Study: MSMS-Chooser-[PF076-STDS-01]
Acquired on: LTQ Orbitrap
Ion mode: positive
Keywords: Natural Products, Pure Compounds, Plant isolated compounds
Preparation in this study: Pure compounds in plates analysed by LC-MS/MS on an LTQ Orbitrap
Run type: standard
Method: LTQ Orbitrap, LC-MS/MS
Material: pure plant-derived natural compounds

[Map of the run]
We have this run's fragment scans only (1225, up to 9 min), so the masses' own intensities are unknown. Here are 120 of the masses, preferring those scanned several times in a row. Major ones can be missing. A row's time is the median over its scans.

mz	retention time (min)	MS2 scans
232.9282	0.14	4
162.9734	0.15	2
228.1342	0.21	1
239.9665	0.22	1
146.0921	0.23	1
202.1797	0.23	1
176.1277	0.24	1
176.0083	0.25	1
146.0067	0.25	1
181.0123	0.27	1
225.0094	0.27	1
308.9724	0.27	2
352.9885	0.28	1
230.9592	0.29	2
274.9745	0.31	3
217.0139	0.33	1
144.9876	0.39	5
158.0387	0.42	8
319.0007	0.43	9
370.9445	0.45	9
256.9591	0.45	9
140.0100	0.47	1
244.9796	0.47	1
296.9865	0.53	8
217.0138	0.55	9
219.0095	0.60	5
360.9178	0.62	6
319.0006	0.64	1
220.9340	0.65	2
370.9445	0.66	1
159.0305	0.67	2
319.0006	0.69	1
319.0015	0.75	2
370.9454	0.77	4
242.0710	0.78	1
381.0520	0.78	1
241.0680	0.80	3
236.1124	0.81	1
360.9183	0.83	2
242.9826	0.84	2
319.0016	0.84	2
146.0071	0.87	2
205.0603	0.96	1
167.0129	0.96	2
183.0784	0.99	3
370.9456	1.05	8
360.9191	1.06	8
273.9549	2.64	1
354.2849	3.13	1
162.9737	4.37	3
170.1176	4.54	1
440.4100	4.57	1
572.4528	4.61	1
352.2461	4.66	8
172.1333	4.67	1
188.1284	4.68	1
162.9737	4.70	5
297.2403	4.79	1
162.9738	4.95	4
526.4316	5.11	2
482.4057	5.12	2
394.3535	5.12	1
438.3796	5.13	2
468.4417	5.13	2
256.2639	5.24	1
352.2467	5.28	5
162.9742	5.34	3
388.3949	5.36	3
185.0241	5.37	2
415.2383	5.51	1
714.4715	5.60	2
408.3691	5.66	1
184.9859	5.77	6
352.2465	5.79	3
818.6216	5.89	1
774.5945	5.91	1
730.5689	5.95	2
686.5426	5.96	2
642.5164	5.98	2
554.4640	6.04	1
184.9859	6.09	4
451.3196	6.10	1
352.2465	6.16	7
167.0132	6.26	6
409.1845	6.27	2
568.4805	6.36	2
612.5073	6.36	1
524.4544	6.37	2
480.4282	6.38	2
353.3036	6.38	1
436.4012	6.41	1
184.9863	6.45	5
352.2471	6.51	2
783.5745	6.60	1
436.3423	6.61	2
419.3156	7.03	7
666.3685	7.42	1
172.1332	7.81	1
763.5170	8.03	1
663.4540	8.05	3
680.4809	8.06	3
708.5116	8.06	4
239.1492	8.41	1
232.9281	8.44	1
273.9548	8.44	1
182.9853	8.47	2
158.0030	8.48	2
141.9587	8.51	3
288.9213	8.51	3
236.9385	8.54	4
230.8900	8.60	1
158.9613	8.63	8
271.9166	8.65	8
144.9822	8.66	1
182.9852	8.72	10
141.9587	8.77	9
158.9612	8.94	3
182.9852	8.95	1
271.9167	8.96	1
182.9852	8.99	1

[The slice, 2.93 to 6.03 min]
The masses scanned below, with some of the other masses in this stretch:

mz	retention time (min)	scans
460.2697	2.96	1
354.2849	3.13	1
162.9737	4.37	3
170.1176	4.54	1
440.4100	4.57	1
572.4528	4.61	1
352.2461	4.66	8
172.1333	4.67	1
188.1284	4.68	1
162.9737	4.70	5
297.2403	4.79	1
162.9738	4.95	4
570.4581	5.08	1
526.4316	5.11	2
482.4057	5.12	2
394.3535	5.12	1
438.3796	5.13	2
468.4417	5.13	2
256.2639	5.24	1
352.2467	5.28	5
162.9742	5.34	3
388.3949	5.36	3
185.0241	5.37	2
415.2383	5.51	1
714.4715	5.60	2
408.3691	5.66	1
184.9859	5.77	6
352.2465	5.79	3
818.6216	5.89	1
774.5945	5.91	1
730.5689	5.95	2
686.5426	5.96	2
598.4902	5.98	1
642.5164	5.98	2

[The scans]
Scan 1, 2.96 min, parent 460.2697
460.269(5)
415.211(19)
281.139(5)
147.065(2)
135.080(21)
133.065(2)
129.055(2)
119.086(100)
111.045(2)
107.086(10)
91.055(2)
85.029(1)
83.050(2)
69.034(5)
Neutral losses: C2H7N to 415.211. Ranked ion formulas (unconfirmed): C26H38NO6+ 0.62. If C26H38NO6+: fragments: 415.211 C24H31O6+, 281.139 C15H21O5+, 135.080 C9H11O+, 119.086 C9H11+, 107.086 C8H11+, 69.034 C4H5O+. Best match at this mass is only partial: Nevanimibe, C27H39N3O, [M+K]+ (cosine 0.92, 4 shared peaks).

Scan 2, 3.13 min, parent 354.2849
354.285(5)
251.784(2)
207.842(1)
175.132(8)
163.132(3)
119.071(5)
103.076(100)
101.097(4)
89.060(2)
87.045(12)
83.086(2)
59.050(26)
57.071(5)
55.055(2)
Ion C17H40NO6+, likely [M+NH4]+ of C17H36O6; structure open. Likely class: Organooxygen compounds.
Peak assignments:
354.285 C17H40NO6+ (precursor)
175.132 C9H19O3+
119.071 C5H11O3+
103.076 C5H11O2+
87.045 C4H7O2+
59.050 C3H7O+
57.071 C4H9+
Chance of each structure for C17H36O6 [M+NH4]+:
42% CCCCOCCOCCOCOCCOCCOCCCC
58% something else

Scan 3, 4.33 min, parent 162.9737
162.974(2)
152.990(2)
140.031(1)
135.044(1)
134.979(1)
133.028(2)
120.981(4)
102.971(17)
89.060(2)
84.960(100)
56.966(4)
Likely inorganic or metal-containing ion.

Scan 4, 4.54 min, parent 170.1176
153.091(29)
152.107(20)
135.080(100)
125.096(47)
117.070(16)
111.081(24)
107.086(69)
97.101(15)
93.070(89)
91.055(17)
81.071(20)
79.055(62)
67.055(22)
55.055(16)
Ion formula C9H16NO2+; adduct and structure open.
Peak assignments:
153.091 C9H13O2+
152.107 C9H14NO+
135.080 C9H11O+
125.096 C8H13O+
117.070 C9H9+
111.081 C7H11O+
107.086 C8H11+
97.101 C7H13+
93.070 C7H9+
91.055 C7H7+
81.071 C6H9+
79.055 C6H7+
67.055 C5H7+
55.055 C4H7+

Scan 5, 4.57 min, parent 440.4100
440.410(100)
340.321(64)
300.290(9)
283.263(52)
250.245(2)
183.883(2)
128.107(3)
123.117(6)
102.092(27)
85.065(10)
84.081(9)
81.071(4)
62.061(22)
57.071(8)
Ion C27H54NO3+, likely [M+H]+ of C27H53NO3; structure open. Likely class: Fatty Acyls.
Peak assignments:
440.410 C27H54NO3+ (precursor)
340.321 C21H42NO2+
300.290 C18H38NO2+
283.263 C18H35O2+
128.107 C7H14NO+
123.117 C9H15+
102.092 C5H12NO+
85.065 C5H9O+
84.081 C5H10N+
81.071 C6H9+
62.061 C2H8NO+
57.071 C4H9+
Chance of each structure for C27H53NO3 [M+H]+:
20% CCCCCCCCCCCCCCCC(=O)OCCN1C(C)(C)CC(O)CC1(C)C (in silico)
80% something else

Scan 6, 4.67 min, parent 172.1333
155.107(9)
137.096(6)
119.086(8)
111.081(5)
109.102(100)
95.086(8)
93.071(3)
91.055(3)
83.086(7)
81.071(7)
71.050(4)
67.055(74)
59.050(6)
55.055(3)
Ion formula C9H18NO2+; adduct and structure open.
Peak assignments:
155.107 C9H15O2+
137.096 C9H13O+
119.086 C9H11+
111.081 C7H11O+
109.102 C8H13+
95.086 C7H11+
83.086 C6H11+
81.071 C6H9+
71.050 C4H7O+
67.055 C5H7+
59.050 C3H7O+

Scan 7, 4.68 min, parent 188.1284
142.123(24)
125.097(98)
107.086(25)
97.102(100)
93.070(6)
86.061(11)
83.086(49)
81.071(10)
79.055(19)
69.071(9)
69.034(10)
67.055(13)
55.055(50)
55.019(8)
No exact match. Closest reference: Azelaic acid, O=C(O)CCCCCCCC(=O)O ([M+H]+ 189.1121), shifted by -0.9840 (+HN -O). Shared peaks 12, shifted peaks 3. Formula C9H17NO3, [M+H]+. Most simply O replaced by NH (such as acid to amide), position undetermined. The link is tentative.
Peak assignments:
142.123 C8H16NO+
125.097 C8H13O+
107.086 C8H11+
97.102 C7H13+
93.070 C7H9+
86.061 C4H8NO+
83.086 C6H11+
81.071 C6H9+
79.055 C6H7+
69.071 C5H9+
69.034 C4H5O+
67.055 C5H7+
55.055 C4H7+
55.019 C3H3O+

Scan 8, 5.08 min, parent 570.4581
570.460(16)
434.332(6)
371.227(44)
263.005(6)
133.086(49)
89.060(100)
Ion C29H64NO9+, likely [M+NH4]+ of C29H60O9; structure open. Likely class: Organooxygen compounds.
Peak assignments:
570.460 C29H64NO9+ (precursor)
371.227 C16H35O9+
133.086 C6H13O3+
89.060 C4H9O2+
Chance of each structure for C29H60O9 [M+NH4]+:
26% CCCCCCCCCCCC(C)OCCOCCOCCOCCOCCOCCOCCOCCO
14% CCCCCCCCCCCCCOCCOCCOCCOCCOCCOCCOCCOCCO
4% CCCCCCCCCCC(CC)OCCOCCOCCOCCOCCOCCOCCOCCO (in silico)
3% CCCCCCC(CCCCCC)OCCOCCOCCOCCOCCOCCOCCOCCO (in silico)
53% something else

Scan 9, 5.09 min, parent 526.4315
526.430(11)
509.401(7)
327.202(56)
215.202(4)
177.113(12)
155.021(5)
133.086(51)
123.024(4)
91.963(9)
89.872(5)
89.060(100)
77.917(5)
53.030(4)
Ion C27H60NO8+, likely [M+NH4]+ of C27H56O8; structure open. Likely class: Organooxygen compounds.
Peak assignments:
526.430 C27H60NO8+ (precursor)
327.202 C14H31O8+
215.202 C13H27O2+
Chance of each structure for C27H56O8 [M+NH4]+:
19% CCCCCCCCCCCCCOCCOCCOCCOCCOCCOCCOCCO
10% CCCCCCCCCCCC(C)OCCOCCOCCOCCOCCOCCOCCO (in silico)
71% something else

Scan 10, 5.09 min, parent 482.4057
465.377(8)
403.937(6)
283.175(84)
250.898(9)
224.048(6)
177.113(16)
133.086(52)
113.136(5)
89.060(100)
Ion C25H56NO7+, likely [M+NH4]+ of C25H52O7; structure open. Likely class: Organooxygen compounds.
Peak assignments:
283.175 C12H27O7+
Chance of each structure for C25H52O7 [M+NH4]+:
28% CCCCCCCCCCCCCOCCOCCOCCOCCOCCOCCO
6% CCCCCCCCCCCC(C)OCCOCCOCCOCCOCCOCCO (in silico)
66% something else

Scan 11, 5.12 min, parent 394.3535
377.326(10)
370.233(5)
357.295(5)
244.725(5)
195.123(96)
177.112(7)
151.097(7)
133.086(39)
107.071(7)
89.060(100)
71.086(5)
Ion C21H48NO5+, likely [M+NH4]+ of C21H44O5; structure open. Likely class: Organooxygen compounds.
Peak assignments:
377.326 C21H45O5+
195.123 C8H19O5+
151.097 C6H15O4+
107.071 C4H11O3+
71.086 C5H11+
Chance of each structure for C21H44O5 [M+NH4]+:
13% 2-[2-[2-(2-tridecoxyethoxy)ethoxy]ethoxy]ethanol, CCCCCCCCCCCCCOCCOCCOCCOCCO
6% 2-[2-[2-(2-tridecan-7-yloxyethoxy)ethoxy]ethoxy]ethanol, CCCCCCC(CCCCCC)OCCOCCOCCOCCO
4% CCCCCCCCCCCC(C)OCCOCCOCCOCCO (in silico)
77% something else

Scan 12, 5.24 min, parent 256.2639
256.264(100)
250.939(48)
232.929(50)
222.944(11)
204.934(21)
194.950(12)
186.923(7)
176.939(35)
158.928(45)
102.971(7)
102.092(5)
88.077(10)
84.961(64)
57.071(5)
Ion formula C16H34NO+; adduct and structure open. Much of the strong signal is not assigned to this ion.

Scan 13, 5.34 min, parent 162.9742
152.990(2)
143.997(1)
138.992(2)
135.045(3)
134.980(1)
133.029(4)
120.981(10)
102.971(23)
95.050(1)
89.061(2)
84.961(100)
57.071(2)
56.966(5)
Likely inorganic or metal-containing ion.

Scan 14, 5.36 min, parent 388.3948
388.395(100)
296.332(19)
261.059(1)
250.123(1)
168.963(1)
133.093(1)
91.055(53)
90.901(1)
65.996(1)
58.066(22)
Ion formula C27H50N+; adduct and structure open.
Peak assignments:
388.395 C27H50N+ (precursor)
296.332 C20H42N+
91.055 C7H7+
58.066 C3H8N+

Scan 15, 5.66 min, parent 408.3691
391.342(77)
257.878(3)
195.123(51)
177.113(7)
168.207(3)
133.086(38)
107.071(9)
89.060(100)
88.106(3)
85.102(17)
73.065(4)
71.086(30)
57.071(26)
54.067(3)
[M+NH4]+ of C22H46O5; a weak lead is 2-[2-[2-(2-tetradecoxyethoxy)ethoxy]ethoxy]ethanol, CCCCCCCCCCCCCCOCCOCCOCCOCCO or something close to it.
Peak assignments:
391.342 C22H47O5+
195.123 C8H19O5+
107.071 C4H11O3+
85.102 C6H13+
73.065 C4H9O+
71.086 C5H11+
57.071 C4H9+

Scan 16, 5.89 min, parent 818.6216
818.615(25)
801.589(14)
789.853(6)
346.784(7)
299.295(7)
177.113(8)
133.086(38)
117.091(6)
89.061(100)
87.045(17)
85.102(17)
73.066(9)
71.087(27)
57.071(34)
[M+NH4]+ of C41H84O14; a weak lead is CCCCCCCCCCCCCCCOCCOCCOCCOCCOCCOCCOCCOCCOCCOCCOCCOCCOCCO or something close to it. Likely class: Organooxygen compounds.
Peak assignments:
818.615 C41H88NO14+ (precursor)
299.295 C19H39O2+
177.113 C8H17O4+
133.086 C6H13O3+
117.091 C6H13O2+
89.061 C4H9O2+
87.045 C4H7O2+
85.102 C6H13+
73.066 C4H9O+
71.087 C5H11+
57.071 C4H9+

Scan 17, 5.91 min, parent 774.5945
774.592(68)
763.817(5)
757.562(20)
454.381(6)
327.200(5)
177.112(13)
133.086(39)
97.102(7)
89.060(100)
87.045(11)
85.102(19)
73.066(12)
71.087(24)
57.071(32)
[M+NH4]+ of C39H80O13; a weak lead is CCCCCCCCCCCCCCCOCCOCCOCCOCCOCCOCCOCCOCCOCCOCCOCCOCCO or something close to it. Likely class: Organooxygen compounds.
Peak assignments:
774.592 C39H84NO13+ (precursor)
177.112 C8H17O4+
133.086 C6H13O3+
97.102 C7H13+
89.060 C4H9O2+
87.045 C4H7O2+
85.102 C6H13+
73.066 C4H9O+
71.087 C5H11+
57.071 C4H9+

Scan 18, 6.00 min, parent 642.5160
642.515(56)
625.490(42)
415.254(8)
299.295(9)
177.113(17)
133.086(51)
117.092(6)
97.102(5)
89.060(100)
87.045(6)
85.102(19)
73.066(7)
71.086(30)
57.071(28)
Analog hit: Polidocanol | CCCCCCCCCCCCOCCOCCOCCOCCOCCOCCOCCOCCOCCO | [M+NH4]+ | delta +42.0470 | +C3H6. 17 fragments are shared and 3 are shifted. That gives C33H68O10 ([M+NH4]+). Suggests C3H6 more (longer chain). The link is tentative.
Peak assignments:
642.515 C33H72NO10+ (precursor)
625.490 C33H69O10+
415.254 C18H39O10+
299.295 C19H39O2+
177.113 C8H17O4+
133.086 C6H13O3+
117.092 C6H13O2+
97.102 C7H13+
89.060 C4H9O2+
87.045 C4H7O2+
85.102 C6H13+
73.066 C4H9O+
71.086 C5H11+
57.071 C4H9+

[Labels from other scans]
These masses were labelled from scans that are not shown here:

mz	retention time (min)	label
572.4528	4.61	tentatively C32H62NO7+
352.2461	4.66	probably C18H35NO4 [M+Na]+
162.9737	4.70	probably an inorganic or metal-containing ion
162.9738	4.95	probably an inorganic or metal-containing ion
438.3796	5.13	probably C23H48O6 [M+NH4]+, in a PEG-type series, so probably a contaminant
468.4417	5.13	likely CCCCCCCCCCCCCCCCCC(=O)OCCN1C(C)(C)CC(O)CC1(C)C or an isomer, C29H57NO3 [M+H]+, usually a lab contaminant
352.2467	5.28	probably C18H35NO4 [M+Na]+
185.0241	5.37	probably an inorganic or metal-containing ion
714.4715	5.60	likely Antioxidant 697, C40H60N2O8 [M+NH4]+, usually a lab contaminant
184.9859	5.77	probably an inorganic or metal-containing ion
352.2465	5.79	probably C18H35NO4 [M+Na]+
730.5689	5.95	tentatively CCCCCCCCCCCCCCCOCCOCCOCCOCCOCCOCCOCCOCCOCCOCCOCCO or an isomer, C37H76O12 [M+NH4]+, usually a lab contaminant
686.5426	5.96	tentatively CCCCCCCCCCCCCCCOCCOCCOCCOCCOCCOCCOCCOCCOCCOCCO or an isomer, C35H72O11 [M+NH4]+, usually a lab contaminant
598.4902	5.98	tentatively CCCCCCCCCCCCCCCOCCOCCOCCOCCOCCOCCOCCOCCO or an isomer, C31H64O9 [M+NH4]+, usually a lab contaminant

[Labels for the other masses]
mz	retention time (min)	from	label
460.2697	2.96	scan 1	not assigned
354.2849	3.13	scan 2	probably C17H36O6 [M+NH4]+
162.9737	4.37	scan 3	probably an inorganic or metal-containing ion
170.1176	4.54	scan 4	C9H16NO2+
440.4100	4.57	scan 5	probably C27H53NO3 [M+H]+
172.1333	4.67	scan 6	C9H18NO2+
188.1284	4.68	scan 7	probably C9H17NO3 [M+H]+
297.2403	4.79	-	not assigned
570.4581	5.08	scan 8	probably C29H60O9 [M+NH4]+, in a PEG-type series, so probably a contaminant
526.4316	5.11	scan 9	probably C27H56O8 [M+NH4]+, in a PEG-type series, so probably a contaminant
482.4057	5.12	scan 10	probably C25H52O7 [M+NH4]+, in a PEG-type series, so probably a contaminant
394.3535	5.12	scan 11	probably C21H44O5 [M+NH4]+, in a PEG-type series, so probably a contaminant
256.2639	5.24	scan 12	probably C16H34NO+ (the spectrum may be mixed)
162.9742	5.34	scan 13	probably an inorganic or metal-containing ion
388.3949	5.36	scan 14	C27H50N+
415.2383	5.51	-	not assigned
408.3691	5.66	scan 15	tentatively 2-[2-[2-(2-tetradecoxyethoxy)ethoxy]ethoxy]ethanol or an isomer, C22H46O5 [M+NH4]+, usually a lab contaminant
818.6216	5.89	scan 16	tentatively CCCCCCCCCCCCCCCOCCOCCOCCOCCOCCOCCOCCOCCOCCOCCOCCOCCOCCO or an isomer, C41H84O14 [M+NH4]+, usually a lab contaminant
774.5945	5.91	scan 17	tentatively CCCCCCCCCCCCCCCOCCOCCOCCOCCOCCOCCOCCOCCOCCOCCOCCOCCO or an isomer, C39H80O13 [M+NH4]+, usually a lab contaminant
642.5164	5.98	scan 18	probably C33H68O10 [M+NH4]+